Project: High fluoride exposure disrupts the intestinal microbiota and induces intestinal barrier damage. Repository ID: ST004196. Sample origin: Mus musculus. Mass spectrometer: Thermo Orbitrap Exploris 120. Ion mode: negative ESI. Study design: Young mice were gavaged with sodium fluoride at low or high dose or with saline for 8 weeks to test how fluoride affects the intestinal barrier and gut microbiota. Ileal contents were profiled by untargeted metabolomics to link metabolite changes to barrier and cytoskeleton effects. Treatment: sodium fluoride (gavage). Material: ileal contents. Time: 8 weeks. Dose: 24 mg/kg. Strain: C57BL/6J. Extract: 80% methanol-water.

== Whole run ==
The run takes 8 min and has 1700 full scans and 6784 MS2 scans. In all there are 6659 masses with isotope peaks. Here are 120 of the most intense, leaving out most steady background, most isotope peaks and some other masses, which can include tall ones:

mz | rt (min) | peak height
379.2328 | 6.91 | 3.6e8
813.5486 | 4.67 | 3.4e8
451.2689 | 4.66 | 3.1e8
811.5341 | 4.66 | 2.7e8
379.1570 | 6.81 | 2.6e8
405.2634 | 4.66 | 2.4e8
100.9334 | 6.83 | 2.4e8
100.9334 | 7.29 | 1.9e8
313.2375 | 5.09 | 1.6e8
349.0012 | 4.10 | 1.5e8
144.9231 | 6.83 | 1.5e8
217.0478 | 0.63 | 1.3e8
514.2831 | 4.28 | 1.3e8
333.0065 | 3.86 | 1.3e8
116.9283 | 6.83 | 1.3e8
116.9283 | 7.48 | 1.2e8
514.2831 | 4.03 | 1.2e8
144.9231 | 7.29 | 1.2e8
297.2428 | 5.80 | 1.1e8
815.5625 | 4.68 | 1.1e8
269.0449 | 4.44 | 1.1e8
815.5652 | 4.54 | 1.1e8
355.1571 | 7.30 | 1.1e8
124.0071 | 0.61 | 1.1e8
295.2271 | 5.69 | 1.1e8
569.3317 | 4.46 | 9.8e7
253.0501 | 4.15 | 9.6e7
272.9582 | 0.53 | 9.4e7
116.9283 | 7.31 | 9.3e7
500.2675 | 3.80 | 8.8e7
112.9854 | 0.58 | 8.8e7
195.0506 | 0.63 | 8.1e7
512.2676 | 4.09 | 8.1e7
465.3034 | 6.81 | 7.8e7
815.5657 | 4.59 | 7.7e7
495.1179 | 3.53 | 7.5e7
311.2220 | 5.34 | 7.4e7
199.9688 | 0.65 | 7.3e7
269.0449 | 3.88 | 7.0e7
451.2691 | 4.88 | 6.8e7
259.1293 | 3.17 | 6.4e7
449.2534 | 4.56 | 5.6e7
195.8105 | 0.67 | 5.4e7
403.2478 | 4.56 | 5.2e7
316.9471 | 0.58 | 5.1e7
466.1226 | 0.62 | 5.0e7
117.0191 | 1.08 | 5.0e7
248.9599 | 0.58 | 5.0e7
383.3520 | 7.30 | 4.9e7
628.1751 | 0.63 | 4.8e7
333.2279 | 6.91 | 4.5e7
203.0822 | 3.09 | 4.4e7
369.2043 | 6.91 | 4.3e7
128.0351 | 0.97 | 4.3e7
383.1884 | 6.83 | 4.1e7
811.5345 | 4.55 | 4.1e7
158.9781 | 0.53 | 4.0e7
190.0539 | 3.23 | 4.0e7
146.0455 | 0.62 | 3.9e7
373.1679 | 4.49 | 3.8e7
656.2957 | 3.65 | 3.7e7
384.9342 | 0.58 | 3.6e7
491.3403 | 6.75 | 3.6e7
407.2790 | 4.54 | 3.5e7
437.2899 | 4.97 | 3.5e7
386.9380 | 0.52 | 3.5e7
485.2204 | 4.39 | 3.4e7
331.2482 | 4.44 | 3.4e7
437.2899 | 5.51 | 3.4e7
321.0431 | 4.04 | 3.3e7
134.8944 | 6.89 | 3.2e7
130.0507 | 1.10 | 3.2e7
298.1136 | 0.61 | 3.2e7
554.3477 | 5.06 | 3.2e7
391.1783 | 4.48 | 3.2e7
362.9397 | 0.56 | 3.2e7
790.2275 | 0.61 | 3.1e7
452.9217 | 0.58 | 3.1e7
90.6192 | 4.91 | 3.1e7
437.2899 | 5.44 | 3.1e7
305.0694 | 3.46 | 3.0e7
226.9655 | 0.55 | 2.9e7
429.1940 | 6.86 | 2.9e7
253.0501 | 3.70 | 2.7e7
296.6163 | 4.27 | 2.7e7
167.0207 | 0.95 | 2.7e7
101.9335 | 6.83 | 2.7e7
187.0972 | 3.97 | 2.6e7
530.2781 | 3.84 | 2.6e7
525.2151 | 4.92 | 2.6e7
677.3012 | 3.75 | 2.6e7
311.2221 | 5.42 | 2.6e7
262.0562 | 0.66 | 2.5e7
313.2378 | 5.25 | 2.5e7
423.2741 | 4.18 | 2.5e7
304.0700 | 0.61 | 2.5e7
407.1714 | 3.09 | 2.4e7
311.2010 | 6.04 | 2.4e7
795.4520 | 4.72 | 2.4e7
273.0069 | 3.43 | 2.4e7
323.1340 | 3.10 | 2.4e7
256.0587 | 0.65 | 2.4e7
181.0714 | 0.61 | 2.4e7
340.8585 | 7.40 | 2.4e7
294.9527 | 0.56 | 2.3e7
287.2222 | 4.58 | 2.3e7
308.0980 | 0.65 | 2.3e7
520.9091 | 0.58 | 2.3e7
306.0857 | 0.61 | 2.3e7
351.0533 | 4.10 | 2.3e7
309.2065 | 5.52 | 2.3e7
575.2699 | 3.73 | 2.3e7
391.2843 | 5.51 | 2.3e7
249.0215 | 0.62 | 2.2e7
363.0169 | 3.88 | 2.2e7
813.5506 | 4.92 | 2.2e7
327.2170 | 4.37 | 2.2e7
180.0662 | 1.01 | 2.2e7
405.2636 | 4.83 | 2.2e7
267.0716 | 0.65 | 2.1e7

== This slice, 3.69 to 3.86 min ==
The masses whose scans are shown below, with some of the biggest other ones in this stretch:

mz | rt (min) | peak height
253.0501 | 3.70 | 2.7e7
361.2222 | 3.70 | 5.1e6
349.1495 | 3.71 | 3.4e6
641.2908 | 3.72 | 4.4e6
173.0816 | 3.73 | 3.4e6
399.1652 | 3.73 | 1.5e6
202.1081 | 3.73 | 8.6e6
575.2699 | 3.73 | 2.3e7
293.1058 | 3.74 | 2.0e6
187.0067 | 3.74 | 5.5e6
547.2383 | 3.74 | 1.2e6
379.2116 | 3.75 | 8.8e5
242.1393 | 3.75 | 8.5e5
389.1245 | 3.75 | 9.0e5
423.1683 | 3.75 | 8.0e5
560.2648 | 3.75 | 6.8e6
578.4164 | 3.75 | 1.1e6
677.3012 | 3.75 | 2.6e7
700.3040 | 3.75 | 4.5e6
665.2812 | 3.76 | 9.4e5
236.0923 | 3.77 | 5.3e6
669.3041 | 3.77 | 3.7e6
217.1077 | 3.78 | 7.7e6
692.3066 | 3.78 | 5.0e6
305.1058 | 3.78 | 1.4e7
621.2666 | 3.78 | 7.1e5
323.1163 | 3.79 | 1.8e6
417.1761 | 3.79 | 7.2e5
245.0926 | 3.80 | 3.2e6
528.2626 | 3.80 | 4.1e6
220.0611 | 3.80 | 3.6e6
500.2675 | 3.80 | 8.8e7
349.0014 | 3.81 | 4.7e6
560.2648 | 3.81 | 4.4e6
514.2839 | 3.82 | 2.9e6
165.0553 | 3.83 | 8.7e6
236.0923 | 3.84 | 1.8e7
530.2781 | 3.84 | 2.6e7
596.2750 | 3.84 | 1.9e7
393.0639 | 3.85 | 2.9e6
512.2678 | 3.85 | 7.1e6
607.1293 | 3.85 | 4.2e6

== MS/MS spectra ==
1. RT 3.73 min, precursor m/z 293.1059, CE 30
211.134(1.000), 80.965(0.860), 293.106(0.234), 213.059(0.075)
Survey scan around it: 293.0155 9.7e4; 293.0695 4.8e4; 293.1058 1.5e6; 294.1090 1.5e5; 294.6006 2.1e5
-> Best ion formula, uncertain: C12H21O6S-. (p = 0.84).
Peak formulas, by exact mass: 80.965 = HO3S-; 211.134 = C12H19O3- (H2O3S lost); 213.059 = C10H13O3S-; 293.106 = precursor

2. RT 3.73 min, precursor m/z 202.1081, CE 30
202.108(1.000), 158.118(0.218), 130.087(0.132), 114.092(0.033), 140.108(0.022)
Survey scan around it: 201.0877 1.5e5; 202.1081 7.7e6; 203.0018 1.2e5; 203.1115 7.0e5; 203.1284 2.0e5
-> Ion C9H16NO4-, likely [M-H]- of C9H17NO4; structure open. (p = 1.00). Class: Carboxylic acids and derivatives.
Possible structures for C9H17NO4 [M-H]- (probability): N-Lactoyl-leucine (N-Lac-Leu), CC(C)CC(NC(=O)C(C)O)C(=O)O 0.24; N-Lactoyl-isoleucine (N-Lac-Ile), CCC(C)C(NC(=O)C(C)O)C(=O)O (in silico) 0.04; none of these 0.72
Peak formulas, by exact mass: 114.092 = C6H12NO- (C3H4O3 lost); 130.087 = C6H12NO2- (C3H4O2 lost); 140.108 = C8H14NO- (CH2O3 lost); 158.118 = C8H16NO2- (CO2 lost); 202.108 = precursor

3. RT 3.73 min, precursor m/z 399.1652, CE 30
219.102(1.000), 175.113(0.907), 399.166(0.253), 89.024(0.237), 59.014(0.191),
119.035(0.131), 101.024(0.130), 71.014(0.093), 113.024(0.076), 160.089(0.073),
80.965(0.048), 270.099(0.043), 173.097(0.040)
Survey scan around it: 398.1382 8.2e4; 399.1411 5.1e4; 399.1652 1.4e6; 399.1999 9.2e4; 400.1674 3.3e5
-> Tentative: Hexose + (C19H28O9, [M-H]-), CC1=CC(=O)CC(C)(C)C1(O)C=CC(=O)COC1OC(CO)C(O)C(O)C1O, or a close isomer. (Lipids and lipid-like molecules > Fatty Acyls).
Peak formulas, by exact mass: 59.014 = C2H3O2-; 71.014 = C3H3O2-; 89.024 = C3H5O3-; 101.024 = C4H5O3-; 113.024 = C5H5O3-; 119.035 = C4H7O4-; 173.097 = C12H13O-; 175.113 = C12H15O-; 219.102 = C13H15O3-; 399.166 = precursor

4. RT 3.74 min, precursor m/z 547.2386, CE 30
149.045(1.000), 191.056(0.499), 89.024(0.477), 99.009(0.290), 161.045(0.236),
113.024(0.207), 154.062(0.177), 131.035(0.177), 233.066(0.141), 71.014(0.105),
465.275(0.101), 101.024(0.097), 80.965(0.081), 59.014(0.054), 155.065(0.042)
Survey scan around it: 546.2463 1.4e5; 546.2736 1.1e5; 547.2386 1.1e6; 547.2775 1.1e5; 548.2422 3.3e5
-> The ion is C25H39O13-. (p = 1.00).
Peak formulas, by exact mass: 59.014 = C2H3O2-; 71.014 = C3H3O2-; 89.024 = C3H5O3-; 99.009 = C4H3O3-; 101.024 = C4H5O3-; 113.024 = C5H5O3-; 131.035 = C5H7O4-; 149.045 = C5H9O5-; 161.045 = C6H9O5-; 191.056 = C7H11O6-; 233.066 = C9H13O7-

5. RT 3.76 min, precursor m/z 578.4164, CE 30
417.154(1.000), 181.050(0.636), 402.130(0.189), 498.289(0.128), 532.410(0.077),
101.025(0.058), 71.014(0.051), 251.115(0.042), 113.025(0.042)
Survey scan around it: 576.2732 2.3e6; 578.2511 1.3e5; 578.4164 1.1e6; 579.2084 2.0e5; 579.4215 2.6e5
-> By mass alone: 101.025 C4H5O3-, 71.014 C3H3O2-. No formula scored well. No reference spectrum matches.

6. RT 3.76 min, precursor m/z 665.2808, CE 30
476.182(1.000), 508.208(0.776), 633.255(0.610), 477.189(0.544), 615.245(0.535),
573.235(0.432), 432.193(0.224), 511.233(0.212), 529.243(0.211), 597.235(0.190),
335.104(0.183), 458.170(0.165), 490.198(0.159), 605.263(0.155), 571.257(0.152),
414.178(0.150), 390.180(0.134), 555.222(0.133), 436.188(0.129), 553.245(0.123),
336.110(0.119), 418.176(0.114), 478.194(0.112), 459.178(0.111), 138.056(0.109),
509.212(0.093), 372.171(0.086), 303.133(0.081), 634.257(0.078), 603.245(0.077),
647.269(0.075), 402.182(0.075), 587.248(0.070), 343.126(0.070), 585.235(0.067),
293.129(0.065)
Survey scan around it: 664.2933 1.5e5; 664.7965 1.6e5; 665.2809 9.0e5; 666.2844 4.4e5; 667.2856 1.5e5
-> Neutral losses: CH4O to 633.255. By mass alone: 138.056 C7H8NO2-. Tentative formulas, best first: C34H41N4O10- 0.19. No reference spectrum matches.

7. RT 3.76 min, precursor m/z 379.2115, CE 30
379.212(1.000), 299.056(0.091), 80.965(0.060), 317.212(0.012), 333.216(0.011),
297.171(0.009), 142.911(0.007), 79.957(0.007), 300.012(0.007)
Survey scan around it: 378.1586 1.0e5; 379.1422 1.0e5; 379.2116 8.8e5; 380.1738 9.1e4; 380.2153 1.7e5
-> Best ion formula, uncertain: C21H31O6-. This scan alone may not settle the call.

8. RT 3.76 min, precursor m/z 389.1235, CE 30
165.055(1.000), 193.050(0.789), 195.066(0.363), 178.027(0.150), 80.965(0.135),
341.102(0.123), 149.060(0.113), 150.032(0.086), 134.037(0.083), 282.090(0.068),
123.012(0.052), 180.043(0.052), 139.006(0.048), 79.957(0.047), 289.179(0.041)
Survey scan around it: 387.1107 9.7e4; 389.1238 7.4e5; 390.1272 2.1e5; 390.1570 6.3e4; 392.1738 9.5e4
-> Level 3: related to the [M-H]- ion of 3-methoxy-4-[2-methoxy-4-(1,2,3-trihydroxypropyl)phenoxy]benzoic acid, COc1cc(C(=O)O)ccc1Oc1ccc(C(O)C(O)CO)cc1OC, with +C2H2 (+26.0157 Da). (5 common, 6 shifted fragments) Ion C20H21O8-, neutral C20H22O8. The link is tentative.
Peak formulas, by exact mass: 149.060 = C9H9O2-; 165.055 = C9H9O3-; 178.027 = C9H6O4-•; 193.050 = C10H9O4-; 195.066 = C10H11O4-; 341.102 = C19H17O6- (CH4O2 lost)

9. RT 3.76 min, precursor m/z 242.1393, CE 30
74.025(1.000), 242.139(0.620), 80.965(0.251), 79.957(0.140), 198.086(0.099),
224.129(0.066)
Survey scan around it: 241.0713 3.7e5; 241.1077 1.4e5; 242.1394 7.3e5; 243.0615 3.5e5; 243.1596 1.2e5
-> Ion C12H20NO4-, likely [M-H]- of C12H21NO4; structure open. (p = 0.96). Class: Carboxylic acids and derivatives.
Peak formulas, by exact mass: 74.025 = C2H4NO2-; 224.129 = C12H18NO3- (H2O lost); 242.139 = precursor

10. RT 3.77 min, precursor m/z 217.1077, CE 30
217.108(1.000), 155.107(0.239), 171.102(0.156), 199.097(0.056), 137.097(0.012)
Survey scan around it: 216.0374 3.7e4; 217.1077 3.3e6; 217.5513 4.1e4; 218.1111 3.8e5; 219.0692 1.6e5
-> The ion is C10H17O5-. (p = 1.00).
Peak formulas, by exact mass: 137.097 = C9H13O- (CH4O4 lost); 155.107 = C9H15O2- (CH2O3 lost); 171.102 = C9H15O3- (CH2O2 lost); 199.097 = C10H15O4- (H2O lost); 217.108 = precursor

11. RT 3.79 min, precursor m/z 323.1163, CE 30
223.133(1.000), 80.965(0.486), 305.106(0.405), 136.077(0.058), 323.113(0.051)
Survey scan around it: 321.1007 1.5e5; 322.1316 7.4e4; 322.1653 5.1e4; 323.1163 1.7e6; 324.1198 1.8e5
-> Ion C13H23O7S-, likely [M-H]- of C13H24O7S; structure open. (p = 0.96).
Peak formulas, by exact mass: 80.965 = HO3S-; 223.133 = C13H19O3-; 305.106 = C13H21O6S- (H2O lost); 323.113 = precursor

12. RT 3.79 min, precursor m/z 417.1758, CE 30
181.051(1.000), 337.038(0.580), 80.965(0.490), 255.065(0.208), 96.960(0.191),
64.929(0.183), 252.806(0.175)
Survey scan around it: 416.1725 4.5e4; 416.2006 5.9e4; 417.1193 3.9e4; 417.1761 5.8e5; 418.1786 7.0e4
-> Best ion formula, uncertain: C19H29O10-. This ion alone may not settle the call. Some main peaks are unassigned, so the spectrum may be mixed.

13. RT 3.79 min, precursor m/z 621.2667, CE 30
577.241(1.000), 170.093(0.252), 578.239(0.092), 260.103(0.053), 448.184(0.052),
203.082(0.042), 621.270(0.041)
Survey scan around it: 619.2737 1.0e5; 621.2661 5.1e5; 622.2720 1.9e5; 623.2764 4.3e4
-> By mass alone: 170.093 C7H12N3O2-. Tentative formulas, best first: C31H37N6O8- 0.18. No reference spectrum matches.

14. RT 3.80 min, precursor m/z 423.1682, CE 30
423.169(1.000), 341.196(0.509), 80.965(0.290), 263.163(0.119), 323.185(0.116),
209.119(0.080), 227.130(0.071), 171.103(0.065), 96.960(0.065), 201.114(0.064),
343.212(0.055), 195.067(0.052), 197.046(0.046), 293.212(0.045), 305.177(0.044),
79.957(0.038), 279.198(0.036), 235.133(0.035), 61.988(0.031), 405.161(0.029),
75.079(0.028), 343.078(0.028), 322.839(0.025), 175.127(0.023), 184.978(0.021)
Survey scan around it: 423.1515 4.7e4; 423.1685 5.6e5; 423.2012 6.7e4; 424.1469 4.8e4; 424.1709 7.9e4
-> Neutral losses: SO3 to 343.212. By mass alone: 171.103 C9H15O3-. No formula scored well. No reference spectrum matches.

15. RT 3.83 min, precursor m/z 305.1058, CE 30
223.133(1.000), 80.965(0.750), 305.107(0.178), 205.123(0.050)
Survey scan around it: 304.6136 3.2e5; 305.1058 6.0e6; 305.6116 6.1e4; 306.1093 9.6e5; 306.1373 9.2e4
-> Appears at about the same time as scan 11, and together they fit one molecule, C13H24O7S, as [M-H]- there and [M-H-H2O]- here. That would make the ion C13H21O6S-.
Peak formulas, by exact mass: 80.965 = HO3S-; 205.123 = C13H17O2-; 223.133 = C13H19O3- (H2O3S lost); 305.107 = precursor

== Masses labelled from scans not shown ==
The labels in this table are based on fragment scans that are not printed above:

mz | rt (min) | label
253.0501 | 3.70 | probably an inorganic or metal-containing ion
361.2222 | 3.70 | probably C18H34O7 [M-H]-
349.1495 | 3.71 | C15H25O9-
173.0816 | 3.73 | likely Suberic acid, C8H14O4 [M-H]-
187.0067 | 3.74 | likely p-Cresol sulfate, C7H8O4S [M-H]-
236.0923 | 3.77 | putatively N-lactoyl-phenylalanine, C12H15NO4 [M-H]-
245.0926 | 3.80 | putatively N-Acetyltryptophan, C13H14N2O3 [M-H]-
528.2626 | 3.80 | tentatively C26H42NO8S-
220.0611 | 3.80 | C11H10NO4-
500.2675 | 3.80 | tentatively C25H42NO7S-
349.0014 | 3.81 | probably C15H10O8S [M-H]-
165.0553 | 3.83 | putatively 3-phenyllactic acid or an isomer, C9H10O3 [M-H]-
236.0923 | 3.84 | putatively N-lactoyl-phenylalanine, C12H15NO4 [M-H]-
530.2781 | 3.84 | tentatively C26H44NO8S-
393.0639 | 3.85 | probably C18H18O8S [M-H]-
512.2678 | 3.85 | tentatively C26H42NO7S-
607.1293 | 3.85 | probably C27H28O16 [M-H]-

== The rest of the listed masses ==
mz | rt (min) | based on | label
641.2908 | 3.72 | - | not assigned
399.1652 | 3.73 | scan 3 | tentatively Hexose + or an isomer, C19H28O9 [M-H]-
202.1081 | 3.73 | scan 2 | probably C9H17NO4 [M-H]-
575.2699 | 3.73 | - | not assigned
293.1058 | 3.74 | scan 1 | tentatively C12H21O6S-
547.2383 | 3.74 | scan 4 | C25H39O13-
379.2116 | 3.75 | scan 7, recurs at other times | tentatively C21H31O6- (perhaps background, or a peak's tail)
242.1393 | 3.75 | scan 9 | probably C12H21NO4 [M-H]-
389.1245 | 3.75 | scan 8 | probably C20H22O8 [M-H]-
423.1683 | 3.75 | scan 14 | not assigned
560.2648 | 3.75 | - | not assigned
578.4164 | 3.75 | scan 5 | not assigned
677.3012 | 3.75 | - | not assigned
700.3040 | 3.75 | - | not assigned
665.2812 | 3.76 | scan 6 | not assigned
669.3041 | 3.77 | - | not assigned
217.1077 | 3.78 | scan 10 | C10H17O5-
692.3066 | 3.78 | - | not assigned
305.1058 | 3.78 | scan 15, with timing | probably [M-H-H2O]- of the molecule that gives 323.1163 (C13H24O7S)
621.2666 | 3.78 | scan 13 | not assigned
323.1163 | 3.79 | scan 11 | probably C13H24O7S [M-H]-
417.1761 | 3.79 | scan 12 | tentatively C19H29O10- (the spectrum may be mixed)
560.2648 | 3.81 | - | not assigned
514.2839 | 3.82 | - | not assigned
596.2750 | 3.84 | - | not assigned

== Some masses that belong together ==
- At 3.79 min, 2 masses probably come from one molecule, C13H24O7S: 323.1163 [M-H]- and 305.1058 [M-H-H2O]-.